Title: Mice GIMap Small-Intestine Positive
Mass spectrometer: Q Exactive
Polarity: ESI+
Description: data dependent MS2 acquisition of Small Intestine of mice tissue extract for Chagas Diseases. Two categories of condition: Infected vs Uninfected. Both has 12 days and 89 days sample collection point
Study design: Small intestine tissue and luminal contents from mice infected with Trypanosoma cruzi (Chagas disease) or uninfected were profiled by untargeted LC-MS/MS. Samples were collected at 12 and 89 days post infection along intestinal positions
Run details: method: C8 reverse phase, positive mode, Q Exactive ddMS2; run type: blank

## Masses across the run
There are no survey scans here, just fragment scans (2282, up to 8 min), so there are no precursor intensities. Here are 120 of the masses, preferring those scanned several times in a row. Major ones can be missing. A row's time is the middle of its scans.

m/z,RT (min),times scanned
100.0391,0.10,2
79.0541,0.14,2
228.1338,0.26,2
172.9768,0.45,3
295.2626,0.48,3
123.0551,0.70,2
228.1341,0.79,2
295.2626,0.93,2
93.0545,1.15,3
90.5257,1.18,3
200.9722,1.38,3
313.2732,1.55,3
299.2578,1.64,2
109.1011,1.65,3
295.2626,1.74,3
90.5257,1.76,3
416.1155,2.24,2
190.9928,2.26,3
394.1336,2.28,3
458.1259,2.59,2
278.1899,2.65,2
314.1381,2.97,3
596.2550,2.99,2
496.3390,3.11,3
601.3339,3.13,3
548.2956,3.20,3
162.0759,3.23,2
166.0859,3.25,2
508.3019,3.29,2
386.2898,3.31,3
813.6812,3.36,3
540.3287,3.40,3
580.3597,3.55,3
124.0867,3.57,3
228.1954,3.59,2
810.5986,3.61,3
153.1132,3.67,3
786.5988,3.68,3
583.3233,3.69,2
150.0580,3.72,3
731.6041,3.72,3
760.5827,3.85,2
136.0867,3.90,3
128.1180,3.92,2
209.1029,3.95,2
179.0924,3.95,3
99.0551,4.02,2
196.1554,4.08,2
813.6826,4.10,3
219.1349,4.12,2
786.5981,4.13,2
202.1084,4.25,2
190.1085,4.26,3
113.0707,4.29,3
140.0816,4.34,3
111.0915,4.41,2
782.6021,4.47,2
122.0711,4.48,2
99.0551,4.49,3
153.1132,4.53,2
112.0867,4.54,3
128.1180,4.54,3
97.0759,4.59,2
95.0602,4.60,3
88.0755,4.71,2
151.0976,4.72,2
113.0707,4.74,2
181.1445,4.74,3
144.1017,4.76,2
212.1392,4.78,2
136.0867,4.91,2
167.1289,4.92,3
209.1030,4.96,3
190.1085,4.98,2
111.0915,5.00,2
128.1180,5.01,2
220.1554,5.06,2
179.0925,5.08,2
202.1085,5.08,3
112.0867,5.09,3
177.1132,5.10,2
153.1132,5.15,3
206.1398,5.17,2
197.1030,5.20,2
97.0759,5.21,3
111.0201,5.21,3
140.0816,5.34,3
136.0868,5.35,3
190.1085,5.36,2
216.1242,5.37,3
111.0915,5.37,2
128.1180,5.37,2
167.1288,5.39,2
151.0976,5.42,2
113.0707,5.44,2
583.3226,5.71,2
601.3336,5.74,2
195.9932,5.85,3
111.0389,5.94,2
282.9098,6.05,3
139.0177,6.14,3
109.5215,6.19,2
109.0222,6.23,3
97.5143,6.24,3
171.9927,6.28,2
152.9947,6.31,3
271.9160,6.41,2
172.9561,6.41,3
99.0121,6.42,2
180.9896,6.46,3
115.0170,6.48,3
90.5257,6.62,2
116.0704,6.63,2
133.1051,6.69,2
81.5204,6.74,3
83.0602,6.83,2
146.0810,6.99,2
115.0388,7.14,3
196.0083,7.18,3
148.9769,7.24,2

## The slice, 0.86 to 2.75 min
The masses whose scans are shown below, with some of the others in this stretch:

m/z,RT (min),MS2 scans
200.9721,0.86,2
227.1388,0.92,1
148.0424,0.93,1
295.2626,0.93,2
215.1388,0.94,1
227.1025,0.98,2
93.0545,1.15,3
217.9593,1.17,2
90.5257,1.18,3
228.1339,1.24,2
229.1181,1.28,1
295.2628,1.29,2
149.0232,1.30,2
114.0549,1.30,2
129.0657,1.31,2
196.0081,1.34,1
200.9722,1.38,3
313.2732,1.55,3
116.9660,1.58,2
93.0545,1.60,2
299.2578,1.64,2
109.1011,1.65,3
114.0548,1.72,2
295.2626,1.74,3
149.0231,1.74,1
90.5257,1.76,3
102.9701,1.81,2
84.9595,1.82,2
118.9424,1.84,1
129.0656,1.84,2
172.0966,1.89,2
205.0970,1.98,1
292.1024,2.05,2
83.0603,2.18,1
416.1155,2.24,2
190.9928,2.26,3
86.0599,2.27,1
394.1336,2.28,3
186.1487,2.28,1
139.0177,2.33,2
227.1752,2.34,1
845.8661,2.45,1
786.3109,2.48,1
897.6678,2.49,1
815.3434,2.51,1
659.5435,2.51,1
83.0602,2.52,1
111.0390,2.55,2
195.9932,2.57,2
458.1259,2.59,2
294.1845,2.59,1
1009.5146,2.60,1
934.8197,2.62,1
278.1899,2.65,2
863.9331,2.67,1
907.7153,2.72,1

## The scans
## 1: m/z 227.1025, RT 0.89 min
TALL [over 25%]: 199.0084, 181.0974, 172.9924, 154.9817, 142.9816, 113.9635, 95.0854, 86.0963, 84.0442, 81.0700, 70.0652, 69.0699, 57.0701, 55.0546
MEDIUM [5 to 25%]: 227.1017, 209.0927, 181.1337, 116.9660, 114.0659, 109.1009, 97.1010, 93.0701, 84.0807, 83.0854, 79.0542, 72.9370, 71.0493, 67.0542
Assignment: Best ion formula, uncertain: C10H15N2O4+.
Peaks:
- 55.0546 = C4H7+
- 57.0701 = C4H9+
- 67.0542 = C5H7+
- 69.0699 = C5H9+
- 70.0652 = C4H8N+
- 71.0493 = C4H7O+
- 79.0542 = C6H7+
- 81.0700 = C6H9+
- 83.0854 = C6H11+
- 84.0442 = C4H6NO+
- 84.0807 = C5H10N+
- 86.0963 = C5H12N+
- 93.0701 = C7H9+
- 95.0854 = C7H11+
- 97.1010 = C7H13+
- 109.1009 = C8H13+
- 181.0974 = C9H13N2O2+ (CH2O2 lost)
- 209.0927 = C10H13N2O3+ (H2O lost)
- 227.1017 = C10H15N2O4+ (precursor)

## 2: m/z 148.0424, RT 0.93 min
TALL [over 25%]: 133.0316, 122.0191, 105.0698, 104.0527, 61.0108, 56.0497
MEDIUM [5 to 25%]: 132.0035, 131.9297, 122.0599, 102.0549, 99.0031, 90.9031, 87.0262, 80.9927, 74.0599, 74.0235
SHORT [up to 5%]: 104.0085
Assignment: Best ion formula, uncertain: C5H10NO2S+.
Peaks:
- 56.0497 = C3H6N+ (C2H4O2S lost)
- 61.0108 = C2H5S+ (C3H5NO2 lost)
- 74.0235 = C2H4NO2+ (C3H6S lost)
- 74.0599 = C3H8NO+ (C2H2OS lost)
- 87.0262 = C4H7S+ (CH3NO2 lost)
- 102.0549 = C4H8NO2+ (CH2S lost)
- 104.0527 = C4H10NS+ (CO2 lost)

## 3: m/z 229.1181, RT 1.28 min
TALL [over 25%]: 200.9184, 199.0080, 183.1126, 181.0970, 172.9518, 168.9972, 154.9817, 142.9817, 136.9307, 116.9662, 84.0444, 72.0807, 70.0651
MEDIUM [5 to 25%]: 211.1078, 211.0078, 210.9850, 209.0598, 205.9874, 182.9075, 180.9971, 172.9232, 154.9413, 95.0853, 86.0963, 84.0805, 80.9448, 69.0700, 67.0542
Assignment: Ion formula C10H17N2O4+; adduct and structure open. This ion alone may not settle the call.

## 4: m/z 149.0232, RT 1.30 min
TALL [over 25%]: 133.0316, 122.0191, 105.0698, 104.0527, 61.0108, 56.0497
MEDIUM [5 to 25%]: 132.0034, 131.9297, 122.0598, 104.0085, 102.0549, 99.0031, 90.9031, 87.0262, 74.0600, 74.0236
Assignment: Best ion formula, uncertain: C8H5O3+. May be an in-source fragment. Some main peaks are unassigned, so the spectrum may be mixed.

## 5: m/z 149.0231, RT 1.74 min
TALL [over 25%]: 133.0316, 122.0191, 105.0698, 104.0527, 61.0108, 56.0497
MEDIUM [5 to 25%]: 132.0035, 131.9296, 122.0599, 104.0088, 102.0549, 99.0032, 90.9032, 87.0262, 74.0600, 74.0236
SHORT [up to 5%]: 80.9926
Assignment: Best ion formula, uncertain: C8H5O3+. May be an in-source fragment. Some main peaks are unassigned, so the spectrum may be mixed.

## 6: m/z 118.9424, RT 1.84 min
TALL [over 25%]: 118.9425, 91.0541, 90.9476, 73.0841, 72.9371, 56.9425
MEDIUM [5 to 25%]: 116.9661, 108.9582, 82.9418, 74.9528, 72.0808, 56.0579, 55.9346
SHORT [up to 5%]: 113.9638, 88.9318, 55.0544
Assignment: Reads as inorganic or metal-containing ion.

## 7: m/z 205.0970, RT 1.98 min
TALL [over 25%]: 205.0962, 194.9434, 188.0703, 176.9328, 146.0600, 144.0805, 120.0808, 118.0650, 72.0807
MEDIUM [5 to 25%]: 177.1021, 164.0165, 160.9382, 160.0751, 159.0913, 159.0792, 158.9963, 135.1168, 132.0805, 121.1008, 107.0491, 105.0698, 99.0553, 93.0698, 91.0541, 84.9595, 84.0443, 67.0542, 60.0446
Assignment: Likely Tryptophan, NC(Cc1c[nH]c2ccccc12)C(=O)O (C11H12N2O2, [M+H]+). Class: Indoles and derivatives. A better scan would help confirm this.
Peaks:
- 60.0446 = C2H6NO+
- 67.0542 = C5H7+
- 84.0443 = C4H6NO+
- 91.0541 = C7H7+
- 93.0698 = C7H9+
- 99.0553 = C4H7N2O+
- 105.0698 = C8H9+
- 107.0491 = C7H7O+ (C4H6N2O lost)
- 118.0650 = C8H8N+ (C3H5NO2 lost)
- 120.0808 = C8H10N+ (C3H3NO2 lost)
- 121.1008 = C9H13+ (C2N2O2 lost)
- 132.0805 = C9H10N+ (C2H3NO2 lost)
- 144.0805 = C10H10N+ (CH3NO2 lost)
- 146.0600 = C9H8NO+ (C2H5NO lost)
- 159.0913 = C10H11N2+ tryptophan immonium
- 160.0751 = C10H10NO+ (CH3NO lost)
- 177.1021 = C10H13N2O+ (CO lost)
- 188.0703 = C11H10NO2+ (NH3 lost)
- 205.0962 = C11H13N2O2+ (precursor)
Structure candidates for C11H12N2O2 [M+H]+, most likely first:
- Tryptophan, NC(Cc1c[nH]c2ccccc12)C(=O)O, p=0.87
- something else, p=0.13

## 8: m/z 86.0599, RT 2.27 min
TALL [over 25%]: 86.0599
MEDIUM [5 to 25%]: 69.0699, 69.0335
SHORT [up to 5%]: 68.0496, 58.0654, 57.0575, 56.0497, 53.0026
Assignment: C4H8NO+; most likely C4H7NO as [M+H]+. No structure assigned.

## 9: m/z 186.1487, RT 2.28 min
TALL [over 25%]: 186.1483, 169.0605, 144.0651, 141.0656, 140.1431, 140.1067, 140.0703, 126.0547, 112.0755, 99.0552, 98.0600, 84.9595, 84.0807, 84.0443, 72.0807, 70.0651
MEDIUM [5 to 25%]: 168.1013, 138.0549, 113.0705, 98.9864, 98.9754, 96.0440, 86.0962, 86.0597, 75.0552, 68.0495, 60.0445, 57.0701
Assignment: C10H20NO2+; most likely C10H19NO2 as [M+H]+. No structure assigned.
Peaks:
- 57.0701 = C4H9+
- 60.0445 = C2H6NO+
- 68.0495 = C4H6N+
- 70.0651 = C4H8N+
- 72.0807 = C4H10N+
- 84.0443 = C4H6NO+
- 84.0807 = C5H10N+
- 86.0597 = C4H8NO+
- 86.0962 = C5H12N+
- 96.0440 = C5H6NO+
- 98.0600 = C5H8NO+ (C5H12O lost)
- 112.0755 = C6H10NO+ (C4H10O lost)
- 140.1067 = C8H14NO+ (C2H6O lost)
- 140.1431 = C9H18N+ (CH2O2 lost)
- 186.1483 = C10H20NO2+ (precursor)
Structure candidates for C10H19NO2 [M+H]+, most likely first:
- 3-methyl-2-(pent-4-enylamino)butanoic acid, C=CCCCNC(C(=O)O)C(C)C, p=0.06
- 2-(cyclopentylamino)-3-methylbutanoic acid, CC(C)C(NC1CCCC1)C(=O)O, p=0.05
- 3-methyl-2-(3-methylbut-2-enylamino)butanoic acid, CC(C)=CCNC(C(=O)O)C(C)C, p=0.04
- something else, p=0.85

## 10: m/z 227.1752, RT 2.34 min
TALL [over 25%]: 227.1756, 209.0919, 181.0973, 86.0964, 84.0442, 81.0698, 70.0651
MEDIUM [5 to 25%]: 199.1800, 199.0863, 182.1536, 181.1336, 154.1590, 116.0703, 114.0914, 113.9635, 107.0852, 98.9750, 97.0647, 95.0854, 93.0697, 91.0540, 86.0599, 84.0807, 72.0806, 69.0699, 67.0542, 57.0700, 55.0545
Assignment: Best ion formula, uncertain: C12H23N2O2+.
Peaks:
- 55.0545 = C4H7+
- 57.0700 = C4H9+
- 67.0542 = C5H7+
- 69.0699 = C5H9+
- 70.0651 = C4H8N+
- 72.0806 = C4H10N+
- 81.0698 = C6H9+
- 84.0442 = C4H6NO+
- 84.0807 = C5H10N+
- 86.0599 = C4H8NO+
- 86.0964 = C5H12N+
- 91.0540 = C7H7+
- 93.0697 = C7H9+
- 95.0854 = C7H11+
- 97.0647 = C6H9O+
- 107.0852 = C8H11+
- 114.0914 = C6H12NO+
- 116.0703 = C5H10NO2+
- 154.1590 = C10H20N+ (C2H3NO2 lost)
- 181.1336 = C10H17N2O+ (C2H6O lost)
- 182.1536 = C11H20NO+ (CH3NO lost)
- 199.1800 = C11H23N2O+ (CO lost)
- 227.1756 = C12H23N2O2+ (precursor)
Structure candidates for C12H22N2O2 [M+H]+, most likely first:
- Cyclo-(Leu-Ile), CCC(C)C1N=C(O)C(CC(C)C)N=C1O, p=0.10
- something else, p=0.90

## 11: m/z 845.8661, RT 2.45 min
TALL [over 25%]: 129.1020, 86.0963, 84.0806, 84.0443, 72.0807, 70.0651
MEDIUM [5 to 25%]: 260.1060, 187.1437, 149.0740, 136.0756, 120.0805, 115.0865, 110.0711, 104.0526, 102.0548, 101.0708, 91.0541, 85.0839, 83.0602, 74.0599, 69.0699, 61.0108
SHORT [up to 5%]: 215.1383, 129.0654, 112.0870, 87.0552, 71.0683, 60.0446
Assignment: Low-mass fragments fit 136.0756 C8H10NO+, 129.1020 C6H13N2O+, 120.0805 C8H10N+, 115.0865 C5H11N2O+, 110.0711 C5H8N3+, 102.0548 C4H8NO2+, 101.0708 C4H9N2O+, 91.0541 C7H7+, 86.0963 C5H12N+, 84.0806 C5H10N+, 84.0443 C4H6NO+, 83.0602 C4H7N2+, 74.0599 C3H8NO+, 72.0807 C4H10N+, 70.0651 C4H8N+, 69.0699 C5H9+. Often a marker: 120.0805 (phenylalanine immonium), 110.0711 (histidine immonium), 86.0963 (leucine or isoleucine immonium); isomers are possible. No confident formula. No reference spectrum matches.

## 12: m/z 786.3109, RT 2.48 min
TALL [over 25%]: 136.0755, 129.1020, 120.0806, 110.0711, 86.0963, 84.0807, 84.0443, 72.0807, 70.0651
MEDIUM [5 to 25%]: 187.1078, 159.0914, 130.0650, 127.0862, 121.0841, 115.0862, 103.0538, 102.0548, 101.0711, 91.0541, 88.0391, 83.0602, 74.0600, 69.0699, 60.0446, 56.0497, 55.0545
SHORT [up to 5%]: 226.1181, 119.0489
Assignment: Low-mass fragments fit 159.0914 C10H11N2+, 136.0755 C8H10NO+, 130.0650 C9H8N+, 129.1020 C6H13N2O+, 127.0862 C6H11N2O+, 120.0806 C8H10N+, 115.0862 C5H11N2O+, 110.0711 C5H8N3+, 103.0538 C8H7+, 102.0548 C4H8NO2+, 101.0711 C4H9N2O+, 91.0541 C7H7+, 88.0391 C3H6NO2+, 86.0963 C5H12N+, 84.0807 C5H10N+, 84.0443 C4H6NO+, 83.0602 C4H7N2+, 74.0600 C3H8NO+, 72.0807 C4H10N+, 70.0651 C4H8N+, 69.0699 C5H9+, 60.0446 C2H6NO+, 56.0497 C3H6N+, 55.0545 C4H7+. Often a marker: 136.0755 (tyrosine immonium), 120.0806 (phenylalanine immonium), 110.0711 (histidine immonium); isomers are possible. No confident formula. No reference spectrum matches.

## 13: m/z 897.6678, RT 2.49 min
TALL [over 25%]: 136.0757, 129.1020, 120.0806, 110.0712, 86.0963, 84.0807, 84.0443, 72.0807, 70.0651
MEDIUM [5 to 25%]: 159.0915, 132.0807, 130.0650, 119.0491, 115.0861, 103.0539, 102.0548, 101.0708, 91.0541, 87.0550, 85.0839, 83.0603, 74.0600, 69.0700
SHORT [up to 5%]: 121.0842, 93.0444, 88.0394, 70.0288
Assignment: Low-mass fragments fit 159.0915 C10H11N2+, 136.0757 C8H10NO+, 132.0807 C9H10N+, 130.0650 C9H8N+, 129.1020 C6H13N2O+, 120.0806 C8H10N+, 115.0861 C5H11N2O+, 110.0712 C5H8N3+, 103.0539 C8H7+, 102.0548 C4H8NO2+, 101.0708 C4H9N2O+, 91.0541 C7H7+, 87.0550 C3H7N2O+, 86.0963 C5H12N+, 84.0807 C5H10N+, 84.0443 C4H6NO+, 83.0603 C4H7N2+, 74.0600 C3H8NO+, 72.0807 C4H10N+, 70.0651 C4H8N+, 69.0700 C5H9+. Often a marker: 136.0757 (tyrosine immonium), 120.0806 (phenylalanine immonium), 110.0712 (histidine immonium); isomers are possible. No confident formula. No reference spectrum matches.

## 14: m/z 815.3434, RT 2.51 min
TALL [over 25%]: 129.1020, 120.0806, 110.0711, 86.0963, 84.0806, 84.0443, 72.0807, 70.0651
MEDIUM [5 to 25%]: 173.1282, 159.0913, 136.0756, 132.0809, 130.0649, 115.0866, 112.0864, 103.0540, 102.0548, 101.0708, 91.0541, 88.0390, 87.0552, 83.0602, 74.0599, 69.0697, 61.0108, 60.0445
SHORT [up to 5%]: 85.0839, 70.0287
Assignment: Low-mass fragments fit 173.1282 C8H17N2O2+, 159.0913 C10H11N2+, 136.0756 C8H10NO+, 132.0809 C9H10N+, 130.0649 C9H8N+, 129.1020 C6H13N2O+, 120.0806 C8H10N+, 115.0866 C5H11N2O+, 112.0864 C5H10N3+, 110.0711 C5H8N3+, 103.0540 C8H7+, 102.0548 C4H8NO2+, 101.0708 C4H9N2O+, 91.0541 C7H7+, 88.0390 C3H6NO2+, 87.0552 C3H7N2O+, 86.0963 C5H12N+, 84.0806 C5H10N+, 84.0443 C4H6NO+, 83.0602 C4H7N2+, 74.0599 C3H8NO+, 72.0807 C4H10N+, 70.0651 C4H8N+, 69.0697 C5H9+, 60.0445 C2H6NO+. Often a marker: 136.0756 (tyrosine immonium), 120.0806 (phenylalanine immonium), 110.0711 (histidine immonium); isomers are possible. No confident formula. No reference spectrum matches.

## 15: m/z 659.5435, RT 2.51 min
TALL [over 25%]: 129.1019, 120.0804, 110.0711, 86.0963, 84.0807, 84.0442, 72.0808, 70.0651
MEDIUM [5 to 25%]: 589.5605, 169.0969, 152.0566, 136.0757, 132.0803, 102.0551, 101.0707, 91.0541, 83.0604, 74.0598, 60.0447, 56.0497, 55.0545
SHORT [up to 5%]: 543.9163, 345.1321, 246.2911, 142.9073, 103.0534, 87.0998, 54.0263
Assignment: Low-mass fragments fit 169.0969 C8H13N2O2+, 136.0757 C8H10NO+, 132.0803 C9H10N+, 129.1019 C6H13N2O+, 120.0804 C8H10N+, 110.0711 C5H8N3+, 102.0551 C4H8NO2+, 101.0707 C4H9N2O+, 91.0541 C7H7+, 86.0963 C5H12N+, 84.0807 C5H10N+, 84.0442 C4H6NO+, 83.0604 C4H7N2+, 74.0598 C3H8NO+, 72.0808 C4H10N+, 70.0651 C4H8N+, 60.0447 C2H6NO+, 56.0497 C3H6N+, 55.0545 C4H7+. Often a marker: 136.0757 (tyrosine immonium), 120.0804 (phenylalanine immonium), 110.0711 (histidine immonium); isomers are possible. No confident formula. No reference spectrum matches.

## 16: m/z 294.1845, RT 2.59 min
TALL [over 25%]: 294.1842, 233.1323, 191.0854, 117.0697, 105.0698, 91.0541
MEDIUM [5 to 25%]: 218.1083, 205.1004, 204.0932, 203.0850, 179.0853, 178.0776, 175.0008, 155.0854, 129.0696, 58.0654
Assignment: Likely Amitriptylinoxide, C[N+](C)([O-])CCC=C1c2ccccc2CCc2ccccc21 (C20H23NO, [M+H]+). Class: Dibenzocycloheptenes.
Peaks:
- 58.0654 = C3H8N+ dimethyliminium
- 91.0541 = C7H7+ benzyl/tropylium
- 105.0698 = C8H9+
- 117.0697 = C9H9+
- 129.0696 = C10H9+
- 155.0854 = C12H11+
- 179.0853 = C14H11+
- 191.0854 = C15H11+
- 205.1004 = C16H13+ (C4H11NO lost)
- 218.1083 = C17H14+•
- 233.1323 = C18H17+ (C2H7NO lost)
- 294.1842 = C20H24NO+ (precursor)
Structure candidates for C20H23NO [M+H]+, most likely first:
- Amitriptylinoxide, C[N+](C)([O-])CCC=C1c2ccccc2CCc2ccccc21, p=0.81
- something else, p=0.19

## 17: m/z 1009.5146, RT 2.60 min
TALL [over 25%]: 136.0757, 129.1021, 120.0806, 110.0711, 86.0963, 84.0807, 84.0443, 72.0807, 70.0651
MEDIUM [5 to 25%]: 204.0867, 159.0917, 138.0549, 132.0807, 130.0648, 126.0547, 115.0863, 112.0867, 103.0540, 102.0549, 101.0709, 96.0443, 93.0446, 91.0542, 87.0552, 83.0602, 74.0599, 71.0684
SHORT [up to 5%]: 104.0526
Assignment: Low-mass fragments fit 159.0917 C10H11N2+, 138.0549 C7H8NO2+, 136.0757 C8H10NO+, 132.0807 C9H10N+, 130.0648 C9H8N+, 129.1021 C6H13N2O+, 126.0547 C6H8NO2+, 120.0806 C8H10N+, 115.0863 C5H11N2O+, 112.0867 C5H10N3+, 110.0711 C5H8N3+, 103.0540 C8H7+, 102.0549 C4H8NO2+, 101.0709 C4H9N2O+, 96.0443 C5H6NO+, 93.0446 C5H5N2+, 91.0542 C7H7+, 87.0552 C3H7N2O+, 86.0963 C5H12N+, 84.0807 C5H10N+, 84.0443 C4H6NO+, 83.0602 C4H7N2+, 74.0599 C3H8NO+, 72.0807 C4H10N+, 70.0651 C4H8N+. Often a marker: 136.0757 (tyrosine immonium), 120.0806 (phenylalanine immonium), 110.0711 (histidine immonium); isomers are possible. No confident formula. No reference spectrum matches.

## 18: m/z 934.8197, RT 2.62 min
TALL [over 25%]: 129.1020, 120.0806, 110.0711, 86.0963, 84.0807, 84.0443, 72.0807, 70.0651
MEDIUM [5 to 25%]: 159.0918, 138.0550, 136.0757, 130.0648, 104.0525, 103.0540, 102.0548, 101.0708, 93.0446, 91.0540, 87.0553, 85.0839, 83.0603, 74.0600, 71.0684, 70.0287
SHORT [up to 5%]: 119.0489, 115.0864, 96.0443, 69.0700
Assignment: Low-mass fragments fit 159.0918 C10H11N2+, 138.0550 C7H8NO2+, 136.0757 C8H10NO+, 130.0648 C9H8N+, 129.1020 C6H13N2O+, 120.0806 C8H10N+, 110.0711 C5H8N3+, 103.0540 C8H7+, 102.0548 C4H8NO2+, 101.0708 C4H9N2O+, 93.0446 C5H5N2+, 91.0540 C7H7+, 87.0553 C3H7N2O+, 86.0963 C5H12N+, 84.0807 C5H10N+, 84.0443 C4H6NO+, 83.0603 C4H7N2+, 74.0600 C3H8NO+, 72.0807 C4H10N+, 70.0651 C4H8N+, 70.0287 C3H4NO+. Often a marker: 136.0757 (tyrosine immonium), 120.0806 (phenylalanine immonium), 110.0711 (histidine immonium); isomers are possible. No confident formula. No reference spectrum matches.

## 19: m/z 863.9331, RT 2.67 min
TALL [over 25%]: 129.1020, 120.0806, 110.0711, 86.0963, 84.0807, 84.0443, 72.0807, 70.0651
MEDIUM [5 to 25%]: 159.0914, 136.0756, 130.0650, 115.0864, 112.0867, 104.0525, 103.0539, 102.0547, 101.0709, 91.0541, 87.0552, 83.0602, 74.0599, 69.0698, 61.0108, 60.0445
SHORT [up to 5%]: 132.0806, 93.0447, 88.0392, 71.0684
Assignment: Low-mass fragments fit 159.0914 C10H11N2+, 136.0756 C8H10NO+, 130.0650 C9H8N+, 129.1020 C6H13N2O+, 120.0806 C8H10N+, 115.0864 C5H11N2O+, 112.0867 C5H10N3+, 110.0711 C5H8N3+, 103.0539 C8H7+, 102.0547 C4H8NO2+, 101.0709 C4H9N2O+, 91.0541 C7H7+, 87.0552 C3H7N2O+, 86.0963 C5H12N+, 84.0807 C5H10N+, 84.0443 C4H6NO+, 83.0602 C4H7N2+, 74.0599 C3H8NO+, 72.0807 C4H10N+, 70.0651 C4H8N+, 69.0698 C5H9+, 60.0445 C2H6NO+. Often a marker: 136.0756 (tyrosine immonium), 120.0806 (phenylalanine immonium), 110.0711 (histidine immonium); isomers are possible. No confident formula. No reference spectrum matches.

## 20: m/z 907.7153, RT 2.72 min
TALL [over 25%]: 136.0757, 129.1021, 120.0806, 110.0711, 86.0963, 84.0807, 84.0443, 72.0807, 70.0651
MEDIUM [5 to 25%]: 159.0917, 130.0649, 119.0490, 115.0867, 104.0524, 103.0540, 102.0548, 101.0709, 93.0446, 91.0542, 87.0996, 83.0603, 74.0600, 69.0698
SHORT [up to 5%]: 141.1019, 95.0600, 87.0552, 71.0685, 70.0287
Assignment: Low-mass fragments fit 159.0917 C10H11N2+, 136.0757 C8H10NO+, 130.0649 C9H8N+, 129.1021 C6H13N2O+, 120.0806 C8H10N+, 115.0867 C5H11N2O+, 110.0711 C5H8N3+, 103.0540 C8H7+, 102.0548 C4H8NO2+, 101.0709 C4H9N2O+, 93.0446 C5H5N2+, 91.0542 C7H7+, 86.0963 C5H12N+, 84.0807 C5H10N+, 84.0443 C4H6NO+, 83.0603 C4H7N2+, 74.0600 C3H8NO+, 72.0807 C4H10N+, 70.0651 C4H8N+, 69.0698 C5H9+. Often a marker: 136.0757 (tyrosine immonium), 120.0806 (phenylalanine immonium), 110.0711 (histidine immonium); isomers are possible. No confident formula. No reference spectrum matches.

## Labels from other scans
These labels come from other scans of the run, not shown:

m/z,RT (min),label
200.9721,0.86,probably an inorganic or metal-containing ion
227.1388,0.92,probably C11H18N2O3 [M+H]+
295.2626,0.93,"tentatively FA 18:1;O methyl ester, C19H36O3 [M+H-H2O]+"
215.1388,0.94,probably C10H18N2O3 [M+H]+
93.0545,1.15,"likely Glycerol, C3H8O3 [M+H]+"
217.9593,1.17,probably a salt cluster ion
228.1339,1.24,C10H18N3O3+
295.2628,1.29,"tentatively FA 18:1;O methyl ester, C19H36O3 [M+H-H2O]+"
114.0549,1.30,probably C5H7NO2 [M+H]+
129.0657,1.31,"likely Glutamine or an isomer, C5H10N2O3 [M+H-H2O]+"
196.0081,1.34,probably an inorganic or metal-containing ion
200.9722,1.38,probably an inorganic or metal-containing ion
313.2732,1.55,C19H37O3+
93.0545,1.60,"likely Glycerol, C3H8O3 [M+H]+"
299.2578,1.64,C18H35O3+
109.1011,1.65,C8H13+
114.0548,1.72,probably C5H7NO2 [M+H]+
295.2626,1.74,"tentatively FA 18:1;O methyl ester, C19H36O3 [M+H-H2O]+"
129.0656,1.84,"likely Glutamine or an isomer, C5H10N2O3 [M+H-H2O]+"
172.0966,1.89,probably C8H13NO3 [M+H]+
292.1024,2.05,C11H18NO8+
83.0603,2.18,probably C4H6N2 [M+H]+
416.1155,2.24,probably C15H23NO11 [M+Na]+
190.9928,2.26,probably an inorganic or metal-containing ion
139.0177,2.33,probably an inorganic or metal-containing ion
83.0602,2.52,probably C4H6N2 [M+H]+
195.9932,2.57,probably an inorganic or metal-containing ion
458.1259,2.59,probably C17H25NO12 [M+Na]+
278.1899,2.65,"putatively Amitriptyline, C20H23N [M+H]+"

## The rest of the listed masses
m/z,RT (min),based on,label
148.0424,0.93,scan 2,tentatively C5H10NO2S+
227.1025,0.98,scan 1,tentatively C10H15N2O4+
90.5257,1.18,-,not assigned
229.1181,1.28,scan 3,probably C10H17N2O4+
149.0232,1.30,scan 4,tentatively C8H5O3+ (the spectrum may be mixed)
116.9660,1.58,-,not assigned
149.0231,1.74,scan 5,tentatively C8H5O3+ (the spectrum may be mixed)
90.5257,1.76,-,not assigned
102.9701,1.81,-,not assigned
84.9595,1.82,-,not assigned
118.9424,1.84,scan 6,probably an inorganic or metal-containing ion
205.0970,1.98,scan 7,"likely Tryptophan, C11H12N2O2 [M+H]+"
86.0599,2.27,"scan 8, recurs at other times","probably C4H7NO [M+H]+ (perhaps background, or a peak's tail)"
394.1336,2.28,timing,probably [M+H]+ of the molecule that gives 416.1155 (C15H23NO11)
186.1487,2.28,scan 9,probably C10H19NO2 [M+H]+
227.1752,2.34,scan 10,tentatively C12H23N2O2+
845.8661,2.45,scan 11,not assigned
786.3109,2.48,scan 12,not assigned
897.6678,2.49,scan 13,not assigned
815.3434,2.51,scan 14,not assigned
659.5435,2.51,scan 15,not assigned
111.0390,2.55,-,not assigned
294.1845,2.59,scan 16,"likely Amitriptylinoxide, C20H23NO [M+H]+"
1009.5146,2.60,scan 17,not assigned
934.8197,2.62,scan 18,not assigned
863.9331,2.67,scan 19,not assigned
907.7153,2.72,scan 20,not assigned

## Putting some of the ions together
- At 2.24 min, 2 masses probably come from one molecule, C15H23NO11: 416.1155 [M+Na]+ and 394.1336 [M+H]+.